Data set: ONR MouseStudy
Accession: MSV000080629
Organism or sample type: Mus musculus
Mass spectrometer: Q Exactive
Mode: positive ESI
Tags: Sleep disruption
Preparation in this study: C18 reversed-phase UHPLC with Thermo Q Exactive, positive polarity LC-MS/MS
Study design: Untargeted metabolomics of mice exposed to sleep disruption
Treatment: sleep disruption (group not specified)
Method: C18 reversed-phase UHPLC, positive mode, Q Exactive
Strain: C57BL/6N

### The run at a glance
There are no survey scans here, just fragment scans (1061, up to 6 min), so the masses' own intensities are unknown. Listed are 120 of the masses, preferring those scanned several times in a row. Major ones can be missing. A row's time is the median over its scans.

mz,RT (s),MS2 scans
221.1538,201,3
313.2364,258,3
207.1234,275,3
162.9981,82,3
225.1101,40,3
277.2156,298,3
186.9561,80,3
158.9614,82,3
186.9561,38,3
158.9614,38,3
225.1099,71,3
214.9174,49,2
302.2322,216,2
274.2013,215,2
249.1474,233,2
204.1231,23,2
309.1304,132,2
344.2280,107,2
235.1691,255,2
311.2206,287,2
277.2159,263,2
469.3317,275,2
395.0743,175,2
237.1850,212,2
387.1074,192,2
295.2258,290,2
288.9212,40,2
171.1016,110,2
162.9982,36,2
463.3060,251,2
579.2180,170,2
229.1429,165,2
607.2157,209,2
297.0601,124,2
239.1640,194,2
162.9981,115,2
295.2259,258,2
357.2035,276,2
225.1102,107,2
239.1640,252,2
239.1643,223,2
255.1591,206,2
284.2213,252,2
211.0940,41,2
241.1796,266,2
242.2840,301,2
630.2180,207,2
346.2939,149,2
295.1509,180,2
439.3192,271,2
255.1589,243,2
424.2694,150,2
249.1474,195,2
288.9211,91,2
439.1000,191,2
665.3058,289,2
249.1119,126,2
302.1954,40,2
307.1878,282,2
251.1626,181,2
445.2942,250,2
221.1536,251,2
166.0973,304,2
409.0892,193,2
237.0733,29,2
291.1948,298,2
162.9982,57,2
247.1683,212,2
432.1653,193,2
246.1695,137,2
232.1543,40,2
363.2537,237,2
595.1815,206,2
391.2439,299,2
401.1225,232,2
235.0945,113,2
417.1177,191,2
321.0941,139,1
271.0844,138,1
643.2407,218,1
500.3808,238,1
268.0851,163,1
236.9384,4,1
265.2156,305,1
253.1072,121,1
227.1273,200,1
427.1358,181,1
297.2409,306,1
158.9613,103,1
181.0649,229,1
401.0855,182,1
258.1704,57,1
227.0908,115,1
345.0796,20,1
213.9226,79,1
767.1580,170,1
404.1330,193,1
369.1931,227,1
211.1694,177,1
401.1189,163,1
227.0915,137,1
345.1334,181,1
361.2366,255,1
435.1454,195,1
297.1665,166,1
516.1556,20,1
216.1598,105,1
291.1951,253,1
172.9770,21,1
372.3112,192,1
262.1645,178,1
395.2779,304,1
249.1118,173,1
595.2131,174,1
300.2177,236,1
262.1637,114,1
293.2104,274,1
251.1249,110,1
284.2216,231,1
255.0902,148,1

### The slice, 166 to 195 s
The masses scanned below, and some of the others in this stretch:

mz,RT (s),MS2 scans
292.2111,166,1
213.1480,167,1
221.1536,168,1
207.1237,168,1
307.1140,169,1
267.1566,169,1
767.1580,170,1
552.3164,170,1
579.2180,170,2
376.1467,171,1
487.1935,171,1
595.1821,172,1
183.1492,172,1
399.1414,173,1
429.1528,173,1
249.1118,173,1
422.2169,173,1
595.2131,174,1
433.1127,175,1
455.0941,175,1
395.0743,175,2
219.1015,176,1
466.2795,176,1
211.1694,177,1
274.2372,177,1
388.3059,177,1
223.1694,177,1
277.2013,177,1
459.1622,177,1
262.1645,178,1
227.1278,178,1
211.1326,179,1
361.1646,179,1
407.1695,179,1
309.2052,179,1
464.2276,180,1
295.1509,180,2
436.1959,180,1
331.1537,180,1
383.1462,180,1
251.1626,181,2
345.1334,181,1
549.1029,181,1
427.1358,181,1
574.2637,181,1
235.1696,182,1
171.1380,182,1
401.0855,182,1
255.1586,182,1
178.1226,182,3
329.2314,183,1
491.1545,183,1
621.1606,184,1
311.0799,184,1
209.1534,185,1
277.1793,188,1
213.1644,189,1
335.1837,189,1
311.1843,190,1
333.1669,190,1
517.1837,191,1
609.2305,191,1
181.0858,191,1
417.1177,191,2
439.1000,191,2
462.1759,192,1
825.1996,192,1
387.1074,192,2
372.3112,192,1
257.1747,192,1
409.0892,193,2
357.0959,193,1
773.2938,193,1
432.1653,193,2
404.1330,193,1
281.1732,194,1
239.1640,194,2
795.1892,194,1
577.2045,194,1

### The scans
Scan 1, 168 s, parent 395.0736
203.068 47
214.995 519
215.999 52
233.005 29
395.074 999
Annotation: Best ion formula, uncertain: C19H16NaO8+.
Peak assignments:
395.074 precursor
233.005 C9H6NaO6+

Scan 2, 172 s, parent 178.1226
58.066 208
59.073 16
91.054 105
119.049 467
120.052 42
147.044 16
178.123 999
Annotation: Ion formula C11H16NO+; adduct and structure open.
Ranked candidates for C11H16NO [M]+:
0.34 (3-formylphenyl)methyl-trimethylazanium, C[N+](C)(C)Cc1cccc(C=O)c1
0.27 (2-formylphenyl)methyl-trimethylazanium, C[N+](C)(C)Cc1ccccc1C=O
0.16 trimethyl(phenacyl)azanium, C[N+](C)(C)CC(=O)c1ccccc1
0.04 (4-formylphenyl)methyl-trimethylazanium, C[N+](C)(C)Cc1ccc(C=O)cc1
0.19 none of these
Peak assignments:
178.123 precursor
119.049 C8H7O+ (C3H9N lost)
91.054 C7H7+ (C4H9NO lost)
58.066 C3H8N+

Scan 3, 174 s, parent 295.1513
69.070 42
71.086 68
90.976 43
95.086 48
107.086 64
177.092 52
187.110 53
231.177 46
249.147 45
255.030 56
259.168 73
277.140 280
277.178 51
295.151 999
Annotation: Best ion formula, uncertain: C14H24NaO5+.
Peak assignments:
295.151 precursor
277.140 C14H22NaO4+ (H2O lost)
249.147 C13H22NaO3+ (CH2O2 lost)
187.110 C11H16NaO+
177.092 C11H13O2+
107.086 C8H11+
95.086 C7H11+
71.086 C5H11+
69.070 C5H9+

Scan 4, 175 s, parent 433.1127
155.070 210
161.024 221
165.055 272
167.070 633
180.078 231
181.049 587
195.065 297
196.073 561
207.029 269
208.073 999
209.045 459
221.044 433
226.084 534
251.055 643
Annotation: Best ion formula, uncertain: C21H21O10+.
Peak assignments:
251.055 C12H11O6+
226.084 C11H14O5+•
221.044 C11H9O5+
209.045 C10H9O5+
208.073 C11H12O4+•
207.029 C10H7O5+
196.073 C10H12O4+•
195.065 C10H11O4+
181.049 C9H9O4+
180.078 C10H12O3+•
167.070 C9H11O3+
165.055 C9H9O3+
161.024 C9H5O3+
155.070 C8H11O3+

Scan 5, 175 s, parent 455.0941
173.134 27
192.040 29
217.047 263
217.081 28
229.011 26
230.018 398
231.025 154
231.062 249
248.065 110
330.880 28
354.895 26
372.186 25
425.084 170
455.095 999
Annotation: Best ion formula, uncertain: C21H20NaO10+.
Peak assignments:
455.095 precursor
425.084 C20H18NaO9+ (CH2O lost)
248.065 C11H13NaO5+•
231.062 C11H12NaO4+
231.025 C10H8NaO5+
230.018 C10H7NaO5+•
229.011 C10H6NaO5+
217.047 C10H10NaO4+

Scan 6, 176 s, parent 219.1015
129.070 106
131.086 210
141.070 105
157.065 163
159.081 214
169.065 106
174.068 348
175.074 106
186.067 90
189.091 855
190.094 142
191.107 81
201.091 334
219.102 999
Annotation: Ion formula C13H15O3+; adduct and structure open.
Peak assignments:
219.102 precursor
201.091 C13H13O2+ (H2O lost)
191.107 C12H15O2+ (CO lost)
189.091 C12H13O2+ (CH2O lost)
186.067 C12H10O2+•
175.074 C11H11O2+ (C2H4O lost)
174.068 C11H10O2+•
169.065 C12H9O+
159.081 C11H11O+ (C2H4O2 lost)
157.065 C11H9O+ (C2H6O2 lost)
141.070 C11H9+ (C2H6O3 lost)
131.086 C10H11+ (C3H4O3 lost)
129.070 C10H9+ (C3H6O3 lost)

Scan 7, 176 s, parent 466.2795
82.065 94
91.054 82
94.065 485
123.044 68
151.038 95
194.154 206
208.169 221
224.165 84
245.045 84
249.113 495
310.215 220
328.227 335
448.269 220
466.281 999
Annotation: The ion is best explained as C25H40NO7+.
Peak assignments:
466.281 precursor
448.269 C25H38NO6+ (H2O lost)
328.227 C21H30NO2+
310.215 C18H30O4+•
249.113 C14H17O4+
245.045 C13H9O5+
224.165 C13H22NO2+
208.169 C13H22NO+
194.154 C12H20NO+
151.038 C8H7O3+
123.044 C7H7O2+
94.065 C6H8N+
91.054 C7H7+
82.065 C5H8N+

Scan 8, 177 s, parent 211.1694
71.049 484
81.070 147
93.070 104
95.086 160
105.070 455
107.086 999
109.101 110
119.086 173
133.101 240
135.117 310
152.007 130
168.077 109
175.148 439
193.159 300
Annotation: C13H23O2+; most likely C13H22O2 as [M+H]+. No structure assigned.
Ranked candidates for C13H22O2 [M+H]+:
0.09 CC(=O)CCC=C(C)CCC(=O)C(C)C (in silico)
0.07 C=C1CCC(O)C(C)(C)C1CCC(C)=O
0.04 4-(4-hydroxy-2,6,6-trimethylcyclohexen-1-yl)butan-2-one, CC(=O)CCC1=C(C)CC(O)CC1(C)C
0.80 none of these
Peak assignments:
193.159 C13H21O+ (H2O lost)
175.148 C13H19+ (2 H2O lost)
135.117 C10H15+ (C3H8O2 lost)
133.101 C10H13+
109.101 C8H13+
107.086 C8H11+
105.070 C8H9+
95.086 C7H11+
93.070 C7H9+
81.070 C6H9+
71.049 C4H7O+

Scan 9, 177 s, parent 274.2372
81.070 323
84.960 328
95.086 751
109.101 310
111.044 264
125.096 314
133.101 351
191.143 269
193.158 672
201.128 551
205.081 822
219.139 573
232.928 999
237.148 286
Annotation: Best ion formula, uncertain: C15H32NO3+. This spectrum alone may not be enough to confirm it.

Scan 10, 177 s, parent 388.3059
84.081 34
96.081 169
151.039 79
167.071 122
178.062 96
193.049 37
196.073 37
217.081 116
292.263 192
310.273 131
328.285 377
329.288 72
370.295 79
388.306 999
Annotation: Best ion formula, uncertain: C21H42NO5+.
Peak assignments:
388.306 precursor
370.295 C21H40NO4+ (H2O lost)
328.285 C19H38NO3+ (C2H4O2 lost)
310.273 C19H36NO2+ (C2H6O3 lost)
292.263 C19H34NO+
167.071 C9H11O3+
151.039 C8H7O3+
96.081 C6H10N+
84.081 C5H10N+

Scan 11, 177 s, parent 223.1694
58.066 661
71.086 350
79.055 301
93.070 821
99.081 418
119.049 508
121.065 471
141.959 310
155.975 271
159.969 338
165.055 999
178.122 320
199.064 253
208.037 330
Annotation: Best ion formula, uncertain: C14H23O2+.

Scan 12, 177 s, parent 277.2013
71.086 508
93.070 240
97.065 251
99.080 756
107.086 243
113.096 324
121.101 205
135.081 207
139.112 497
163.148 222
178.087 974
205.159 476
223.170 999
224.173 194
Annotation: C14H29O5+; most likely C14H28O5 as [M+H]+. No structure assigned.
Peak assignments:
223.170 C14H23O2+ (3 H2O lost)
205.159 C14H21O+
163.148 C12H19+
139.112 C9H15O+
135.081 C9H11O+
121.101 C9H13+
113.096 C7H13O+
107.086 C8H11+
99.080 C6H11O+
97.065 C6H9O+
93.070 C7H9+
71.086 C5H11+

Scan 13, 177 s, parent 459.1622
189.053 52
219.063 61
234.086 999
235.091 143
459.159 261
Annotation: C22H28NaO9+; most likely C22H28O9 as [M+Na]+. No structure assigned.
Ranked candidates for C22H28O9 [M+Na]+:
0.17 COc1cc(C(=O)C(CO)Oc2c(OC)cc(CCCO)cc2OC)cc(OC)c1O (in silico)
0.83 none of these
Peak assignments:
459.159 precursor
234.086 C11H15NaO4+•
219.063 C10H12NaO4+
189.053 C9H10NaO3+

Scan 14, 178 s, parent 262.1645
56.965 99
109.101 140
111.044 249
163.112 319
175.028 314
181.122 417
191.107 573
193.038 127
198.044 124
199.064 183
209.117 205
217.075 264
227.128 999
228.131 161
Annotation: C12H24NO5+; most likely C12H20O5 as [M+NH4]+. No structure assigned.
Peak assignments:
227.128 C12H19O4+ (H2O + NH3 lost)
209.117 C12H17O3+ (2 H2O + NH3 lost)
191.107 C12H15O2+
181.122 C11H17O2+
163.112 C11H15O+
111.044 C6H7O2+
109.101 C8H13+

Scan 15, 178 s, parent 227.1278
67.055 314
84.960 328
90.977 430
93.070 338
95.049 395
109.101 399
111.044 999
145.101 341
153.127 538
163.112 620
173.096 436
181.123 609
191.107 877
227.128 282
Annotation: Comes out with scan 14, and the two masses fit one molecule, C12H20O5, as [M+NH4]+ there and [M+H-H2O]+ here. So this ion is probably C12H19O4+.
Peak assignments:
227.128 precursor
191.107 C12H15O2+ (2 H2O lost)
181.123 C11H17O2+ (CH2O2 lost)
173.096 C12H13O+ (3 H2O lost)
163.112 C11H15O+ (CH2O2 + H2O lost)
153.127 C10H17O+ (C2H2O3 lost)
145.101 C11H13+
111.044 C6H7O2+
109.101 C8H13+
95.049 C6H7O+
93.070 C7H9+
67.055 C5H7+

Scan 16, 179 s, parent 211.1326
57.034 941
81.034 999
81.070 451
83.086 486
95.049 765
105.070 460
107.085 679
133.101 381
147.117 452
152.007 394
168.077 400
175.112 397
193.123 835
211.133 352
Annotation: Ion formula C12H19O3+; adduct and structure open.
Peak assignments:
211.133 precursor
193.123 C12H17O2+ (H2O lost)
175.112 C12H15O+ (2 H2O lost)
168.077 C9H12O3+•
147.117 C11H15+ (CH2O2 + H2O lost)
133.101 C10H13+ (C2H6O3 lost)
107.085 C8H11+
105.070 C8H9+
95.049 C6H7O+
83.086 C6H11+
81.070 C6H9+
81.034 C5H5O+
57.034 C3H5O+

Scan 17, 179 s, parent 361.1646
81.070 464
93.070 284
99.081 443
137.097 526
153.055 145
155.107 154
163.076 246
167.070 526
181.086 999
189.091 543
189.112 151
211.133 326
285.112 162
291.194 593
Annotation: Best ion formula, uncertain: C20H25O6+.
Peak assignments:
285.112 C17H17O4+ (C3H8O2 lost)
211.133 C12H19O3+
189.112 C9H17O4+
189.091 C12H13O2+
181.086 C10H13O3+
167.070 C9H11O3+
163.076 C10H11O2+
155.107 C9H15O2+
153.055 C8H9O3+
137.097 C9H13O+
99.081 C6H11O+
93.070 C7H9+
81.070 C6H9+

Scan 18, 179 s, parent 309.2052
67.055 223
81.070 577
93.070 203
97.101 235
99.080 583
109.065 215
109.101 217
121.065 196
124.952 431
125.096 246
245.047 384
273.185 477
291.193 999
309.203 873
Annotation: Ion formula C18H29O4+; adduct and structure open.
Peak assignments:
309.203 precursor
273.185 C18H25O2+ (2 H2O lost)
125.096 C8H13O+
121.065 C8H9O+
109.101 C8H13+
109.065 C7H9O+
99.080 C6H11O+
97.101 C7H13+
93.070 C7H9+
81.070 C6H9+
67.055 C5H7+

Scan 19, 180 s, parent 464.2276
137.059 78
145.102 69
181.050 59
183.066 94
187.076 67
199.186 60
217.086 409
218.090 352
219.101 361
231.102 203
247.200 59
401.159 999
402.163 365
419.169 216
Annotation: Mass differences fit C2H7N to 419.169. Low-mass fragments fit 145.102 C11H13+.

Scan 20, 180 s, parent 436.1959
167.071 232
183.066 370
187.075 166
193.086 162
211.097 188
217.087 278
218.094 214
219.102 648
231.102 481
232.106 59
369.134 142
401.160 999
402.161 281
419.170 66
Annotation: C22H30NO8+; most likely C22H26O8 as [M+NH4]+. No structure assigned.
Ranked candidates for C22H26O8 [M+NH4]+:
0.23 syringaresinol, COc1cc(C2OCC3C(c4cc(OC)c(O)c(OC)c4)OCC23)cc(OC)c1O
0.08 COc1cc2c(c(OC)c1O)C1c3c(cc(OC)c(O)c3OC)OCC(C2)C1CO
0.04 COc1cc2c(c(OC)c1O)OCC1Cc3cc(OC)c(O)c(OC)c3C2C1CO
0.03 COc1cc(C2c3cc(OC)c(O)c(OC)c3C(O)C3(C)OC23C)cc(OC)c1O
0.62 none of these
Peak assignments:
419.170 C22H27O8+ (NH3 lost)
401.160 C22H25O7+ (H2O + NH3 lost)
369.134 C21H21O6+
231.102 C14H15O3+
219.102 C13H15O3+
218.094 C13H14O3+•
217.087 C13H13O3+
211.097 C11H15O4+
193.086 C11H13O3+
187.075 C12H11O2+
183.066 C9H11O4+
167.071 C9H11O3+

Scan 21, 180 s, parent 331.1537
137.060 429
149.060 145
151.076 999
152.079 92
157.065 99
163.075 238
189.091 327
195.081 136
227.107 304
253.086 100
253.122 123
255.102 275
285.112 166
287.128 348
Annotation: Ion formula C19H23O5+; adduct and structure open.
Peak assignments:
287.128 C17H19O4+ (C2H4O lost)
285.112 C17H17O4+ (C2H6O lost)
255.102 C16H15O3+ (C3H8O2 lost)
253.122 C17H17O2+ (C2H6O3 lost)
253.086 C16H13O3+
227.107 C15H15O2+
195.081 C14H11O+
189.091 C12H13O2+
163.075 C10H11O2+
157.065 C11H9O+
151.076 C9H11O2+
149.060 C9H9O2+
137.060 C8H9O2+

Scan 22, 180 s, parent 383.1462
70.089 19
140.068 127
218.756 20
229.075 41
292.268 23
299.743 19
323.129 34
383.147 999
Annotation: Best ion formula, uncertain: C20H24NaO6+. A better scan would help confirm this.

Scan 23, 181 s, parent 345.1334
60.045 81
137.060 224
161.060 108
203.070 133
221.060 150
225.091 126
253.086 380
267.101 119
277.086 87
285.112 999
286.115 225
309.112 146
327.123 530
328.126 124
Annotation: C19H21O6+; most likely C19H20O6 as [M+H]+. No structure assigned.
Peak assignments:
327.123 C19H19O5+ (H2O lost)
309.112 C19H17O4+ (2 H2O lost)
285.112 C17H17O4+ (C2H4O2 lost)
277.086 C18H13O3+
267.101 C17H15O3+ (C2H6O3 lost)
253.086 C16H13O3+ (C3H8O3 lost)
225.091 C15H13O2+
203.070 C12H11O3+
161.060 C10H9O2+
137.060 C8H9O2+

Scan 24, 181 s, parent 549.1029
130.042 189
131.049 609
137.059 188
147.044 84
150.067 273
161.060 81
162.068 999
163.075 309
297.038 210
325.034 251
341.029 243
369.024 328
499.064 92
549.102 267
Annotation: Best ion formula, uncertain: C28H21O12+.
Peak assignments:
549.102 precursor
499.064 C27H15O10+
341.029 C17H9O8+
325.034 C17H9O7+
297.038 C16H9O6+
163.075 C10H11O2+
162.068 C10H10O2+•
161.060 C10H9O2+
150.067 C9H10O2+•
147.044 C9H7O2+
137.059 C8H9O2+
131.049 C9H7O+
130.042 C9H6O+•

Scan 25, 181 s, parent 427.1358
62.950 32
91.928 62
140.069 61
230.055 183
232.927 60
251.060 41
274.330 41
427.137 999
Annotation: Best ion formula, uncertain: C21H24NaO8+.

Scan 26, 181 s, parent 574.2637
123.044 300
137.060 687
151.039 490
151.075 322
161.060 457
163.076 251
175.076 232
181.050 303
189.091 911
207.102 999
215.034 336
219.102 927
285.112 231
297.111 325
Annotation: C30H40NO10+; most likely C30H36O10 as [M+NH4]+. No structure assigned.
Ranked candidates for C30H36O10 [M+NH4]+:
0.19 COc1cc(C(O)C(CO)Oc2ccc(C3Oc4c(OC)cc(CCCO)cc4C3CO)cc2OC)ccc1O
0.81 none of these
Peak assignments:
297.111 C18H17O4+
285.112 C17H17O4+
219.102 C13H15O3+
215.034 C12H7O4+
207.102 C12H15O3+
189.091 C12H13O2+
181.050 C9H9O4+
175.076 C11H11O2+
163.076 C10H11O2+
161.060 C10H9O2+
151.075 C9H11O2+
151.039 C8H7O3+
137.060 C8H9O2+
123.044 C7H7O2+

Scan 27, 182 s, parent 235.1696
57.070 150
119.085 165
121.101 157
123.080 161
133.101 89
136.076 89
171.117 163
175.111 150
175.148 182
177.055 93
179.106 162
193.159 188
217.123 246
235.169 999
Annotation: C15H23O2+; most likely C15H22O2 as [M+H]+. No structure assigned.
Peak assignments:
235.169 precursor
193.159 C13H21O+ (C2H2O lost)
179.106 C11H15O2+ (C4H8 lost)
175.148 C13H19+ (C2H4O2 lost)
175.111 C12H15O+ (C3H8O lost)
171.117 C13H15+
133.101 C10H13+
123.080 C8H11O+
121.101 C9H13+
119.085 C9H11+
57.070 C4H9+

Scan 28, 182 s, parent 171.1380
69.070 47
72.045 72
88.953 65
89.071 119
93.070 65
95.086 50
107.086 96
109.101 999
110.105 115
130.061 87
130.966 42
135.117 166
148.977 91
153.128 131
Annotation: C10H19O2+; most likely C10H18O2 as [M+H]+. No structure assigned. Likely class: Lactones.
Peak assignments:
153.128 C10H17O+ (H2O lost)
135.117 C10H15+ (2 H2O lost)
109.101 C8H13+ (C2H6O2 lost)
107.086 C8H11+
95.086 C7H11+ (C3H8O2 lost)
93.070 C7H9+
69.070 C5H9+

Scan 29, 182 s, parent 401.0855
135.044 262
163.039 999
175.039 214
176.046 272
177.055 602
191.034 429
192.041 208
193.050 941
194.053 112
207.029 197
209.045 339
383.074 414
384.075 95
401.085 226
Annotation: C20H17O9+; most likely C20H16O9 as [M+H]+. No structure assigned.
Peak assignments:
401.085 precursor
383.074 C20H15O8+ (H2O lost)
209.045 C10H9O5+
207.029 C10H7O5+
193.050 C10H9O4+
192.041 C10H8O4+•
191.034 C10H7O4+
177.055 C10H9O3+
176.046 C10H8O3+•
175.039 C10H7O3+
163.039 C9H7O3+
135.044 C8H7O2+

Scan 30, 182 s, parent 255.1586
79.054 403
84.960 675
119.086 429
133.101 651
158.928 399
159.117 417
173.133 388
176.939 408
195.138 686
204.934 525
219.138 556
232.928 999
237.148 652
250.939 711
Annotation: Ion formula C14H23O4+; adduct and structure open.
Ranked candidates for C14H22O4 [M+H]+:
0.14 aspergillide A, CC1CCCC=CC2CCC(O)C(CC(=O)O1)O2
0.03 CC(C)C1CCC(CO)=CC1C=C(CO)C(=O)O
0.83 none of these
Peak assignments:
237.148 C14H21O3+ (H2O lost)
219.138 C14H19O2+ (2 H2O lost)
195.138 C12H19O2+ (C2H4O2 lost)
173.133 C13H17+
159.117 C12H15+
133.101 C10H13+
119.086 C9H11+
79.054 C6H7+

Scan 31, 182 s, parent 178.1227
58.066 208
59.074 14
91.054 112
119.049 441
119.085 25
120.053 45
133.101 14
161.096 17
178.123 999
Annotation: Ion formula C11H16NO+; adduct and structure open. Likely class: Benzene and substituted derivatives.
Ranked candidates for C11H16NO [M]+:
0.34 (3-formylphenyl)methyl-trimethylazanium, C[N+](C)(C)Cc1cccc(C=O)c1
0.27 (2-formylphenyl)methyl-trimethylazanium, C[N+](C)(C)Cc1ccccc1C=O
0.16 trimethyl(phenacyl)azanium, C[N+](C)(C)CC(=O)c1ccccc1
0.04 (4-formylphenyl)methyl-trimethylazanium, C[N+](C)(C)Cc1ccc(C=O)cc1
0.19 none of these
Peak assignments:
178.123 precursor
119.085 C9H11+ (C2H5NO lost)
119.049 C8H7O+ (C3H9N lost)
91.054 C7H7+ (C4H9NO lost)
58.066 C3H8N+

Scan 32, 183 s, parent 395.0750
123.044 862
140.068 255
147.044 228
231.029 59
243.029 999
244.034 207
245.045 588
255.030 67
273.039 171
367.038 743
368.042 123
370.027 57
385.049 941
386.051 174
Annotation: C21H15O8+; most likely C21H14O8 as [M+H]+. No structure assigned.
Ranked candidates for C21H14O8 [M+H]+:
0.06 O=C1c2c(O)cc3oc4cc(O)c(O)cc4c3c2OC1Cc1ccc(O)c(O)c1
0.04 O=C1c2c(cc3oc4cc(O)c(O)cc4c3c2O)OC1Cc1ccc(O)c(O)c1
0.90 none of these
Peak assignments:
273.039 C14H9O6+
245.045 C13H9O5+
243.029 C13H7O5+
231.029 C12H7O5+
147.044 C9H7O2+
123.044 C7H7O2+

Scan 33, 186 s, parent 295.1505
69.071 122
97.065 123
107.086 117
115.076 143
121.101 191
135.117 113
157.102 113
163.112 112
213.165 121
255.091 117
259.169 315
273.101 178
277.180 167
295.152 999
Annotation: Best ion formula, uncertain: C14H24NaO5+. A better scan would help confirm this.
Peak assignments:
295.152 precursor
163.112 C11H15O+
135.117 C10H15+
121.101 C9H13+
115.076 C6H11O2+
107.086 C8H11+
97.065 C6H9O+
69.071 C5H9+

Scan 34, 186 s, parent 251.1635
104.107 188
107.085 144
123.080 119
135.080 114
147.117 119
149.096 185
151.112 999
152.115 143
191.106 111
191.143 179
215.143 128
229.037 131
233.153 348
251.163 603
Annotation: Ion formula C15H23O3+; adduct and structure open.
Peak assignments:
251.163 precursor
233.153 C15H21O2+ (H2O lost)
215.143 C15H19O+ (2 H2O lost)
191.143 C13H19O+ (C2H4O2 lost)
191.106 C12H15O2+ (C3H8O lost)
151.112 C10H15O+
149.096 C10H13O+
147.117 C11H15+
135.080 C9H11O+
123.080 C8H11O+
107.085 C8H11+

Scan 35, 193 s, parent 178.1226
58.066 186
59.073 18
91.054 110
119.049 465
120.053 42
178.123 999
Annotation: Ion formula C11H16NO+; adduct and structure open.
Ranked candidates for C11H16NO [M]+:
0.34 (3-formylphenyl)methyl-trimethylazanium, C[N+](C)(C)Cc1cccc(C=O)c1
0.27 (2-formylphenyl)methyl-trimethylazanium, C[N+](C)(C)Cc1ccccc1C=O
0.16 trimethyl(phenacyl)azanium, C[N+](C)(C)CC(=O)c1ccccc1
0.04 (4-formylphenyl)methyl-trimethylazanium, C[N+](C)(C)Cc1ccc(C=O)cc1
0.19 none of these
Peak assignments:
178.123 precursor
119.049 C8H7O+ (C3H9N lost)
91.054 C7H7+ (C4H9NO lost)
58.066 C3H8N+

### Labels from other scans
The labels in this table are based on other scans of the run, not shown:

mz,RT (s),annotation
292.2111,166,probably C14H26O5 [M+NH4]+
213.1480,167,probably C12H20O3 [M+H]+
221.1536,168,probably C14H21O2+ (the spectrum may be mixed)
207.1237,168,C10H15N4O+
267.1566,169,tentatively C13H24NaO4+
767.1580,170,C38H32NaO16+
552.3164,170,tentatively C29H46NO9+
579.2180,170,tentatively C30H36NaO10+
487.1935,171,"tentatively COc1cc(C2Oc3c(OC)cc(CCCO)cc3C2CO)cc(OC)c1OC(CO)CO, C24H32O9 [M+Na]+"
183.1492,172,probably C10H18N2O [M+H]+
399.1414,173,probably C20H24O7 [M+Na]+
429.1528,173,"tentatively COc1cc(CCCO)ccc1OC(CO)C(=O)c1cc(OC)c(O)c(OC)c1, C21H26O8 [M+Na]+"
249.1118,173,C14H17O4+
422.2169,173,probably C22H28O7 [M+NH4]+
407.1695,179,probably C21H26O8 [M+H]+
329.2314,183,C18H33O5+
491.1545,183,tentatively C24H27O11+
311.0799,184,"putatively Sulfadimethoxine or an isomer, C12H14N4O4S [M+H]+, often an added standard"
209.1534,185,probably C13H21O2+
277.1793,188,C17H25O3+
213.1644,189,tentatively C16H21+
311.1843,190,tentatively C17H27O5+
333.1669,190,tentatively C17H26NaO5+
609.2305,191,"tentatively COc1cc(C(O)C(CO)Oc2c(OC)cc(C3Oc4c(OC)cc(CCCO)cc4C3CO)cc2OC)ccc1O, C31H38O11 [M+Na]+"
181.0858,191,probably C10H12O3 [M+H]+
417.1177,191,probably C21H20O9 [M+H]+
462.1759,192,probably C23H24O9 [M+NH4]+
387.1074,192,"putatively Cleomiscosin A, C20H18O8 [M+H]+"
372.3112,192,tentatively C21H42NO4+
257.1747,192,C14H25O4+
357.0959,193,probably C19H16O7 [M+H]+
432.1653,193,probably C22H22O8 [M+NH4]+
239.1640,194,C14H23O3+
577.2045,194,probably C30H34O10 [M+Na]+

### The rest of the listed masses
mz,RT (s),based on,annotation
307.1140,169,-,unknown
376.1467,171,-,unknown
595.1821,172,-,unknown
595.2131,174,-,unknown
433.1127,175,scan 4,tentatively C21H21O10+
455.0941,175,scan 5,tentatively C21H20NaO10+
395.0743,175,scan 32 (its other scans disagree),probably C21H14O8 [M+H]+
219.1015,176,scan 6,C13H15O3+
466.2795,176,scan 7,C25H40NO7+
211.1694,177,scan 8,probably C13H22O2 [M+H]+
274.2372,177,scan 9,tentatively C15H32NO3+
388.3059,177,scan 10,tentatively C21H42NO5+
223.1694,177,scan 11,tentatively C14H23O2+
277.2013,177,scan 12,probably C14H28O5 [M+H]+
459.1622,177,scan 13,probably C22H28O9 [M+Na]+
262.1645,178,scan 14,probably C12H20O5 [M+NH4]+
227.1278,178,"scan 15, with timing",probably [M+H-H2O]+ of the molecule that gives 262.1645 (C12H20O5)
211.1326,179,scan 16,C12H19O3+
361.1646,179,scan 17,tentatively C20H25O6+
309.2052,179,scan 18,C18H29O4+
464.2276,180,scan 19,unknown
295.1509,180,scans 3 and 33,tentatively C14H24NaO5+
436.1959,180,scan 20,probably C22H26O8 [M+NH4]+
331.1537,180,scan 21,C19H23O5+
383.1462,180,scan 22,tentatively C20H24NaO6+
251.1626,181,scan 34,C15H23O3+
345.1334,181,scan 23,probably C19H20O6 [M+H]+
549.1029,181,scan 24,tentatively C28H21O12+
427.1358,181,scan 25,tentatively C21H24NaO8+
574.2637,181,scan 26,probably C30H36O10 [M+NH4]+
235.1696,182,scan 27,probably C15H22O2 [M+H]+
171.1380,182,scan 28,probably C10H18O2 [M+H]+
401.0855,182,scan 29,probably C20H16O9 [M+H]+
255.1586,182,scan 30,C14H23O4+
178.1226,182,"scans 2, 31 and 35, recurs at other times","C11H16NO+ (perhaps background, or a peak's tail)"
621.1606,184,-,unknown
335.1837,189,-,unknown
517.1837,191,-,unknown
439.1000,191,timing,probably [M+Na]+ of the molecule that gives 417.1177 (C21H20O9)
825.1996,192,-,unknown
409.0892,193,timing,probably [M+Na]+ of the molecule that gives 387.1074 (putatively Cleomiscosin A)
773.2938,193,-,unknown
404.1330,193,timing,probably [M+NH4]+ of the molecule that gives 387.1074 (putatively Cleomiscosin A)
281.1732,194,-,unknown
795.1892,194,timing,probably [2M+Na]+ of the molecule that gives 387.1074 (putatively Cleomiscosin A)

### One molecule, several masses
- At 178 s, 2 masses probably come from one molecule, C12H20O5: 262.1645 [M+NH4]+ and 227.1278 [M+H-H2O]+.
- At 191 s, 2 masses probably come from one molecule, C21H20O9: 417.1177 [M+H]+ and 439.1000 [M+Na]+.
- At 192 s, 4 masses probably come from one molecule, putatively Cleomiscosin A (C20H18O8): 387.1074 [M+H]+, 409.0892 [M+Na]+, 404.1330 [M+NH4]+ and 795.1892 [2M+Na]+.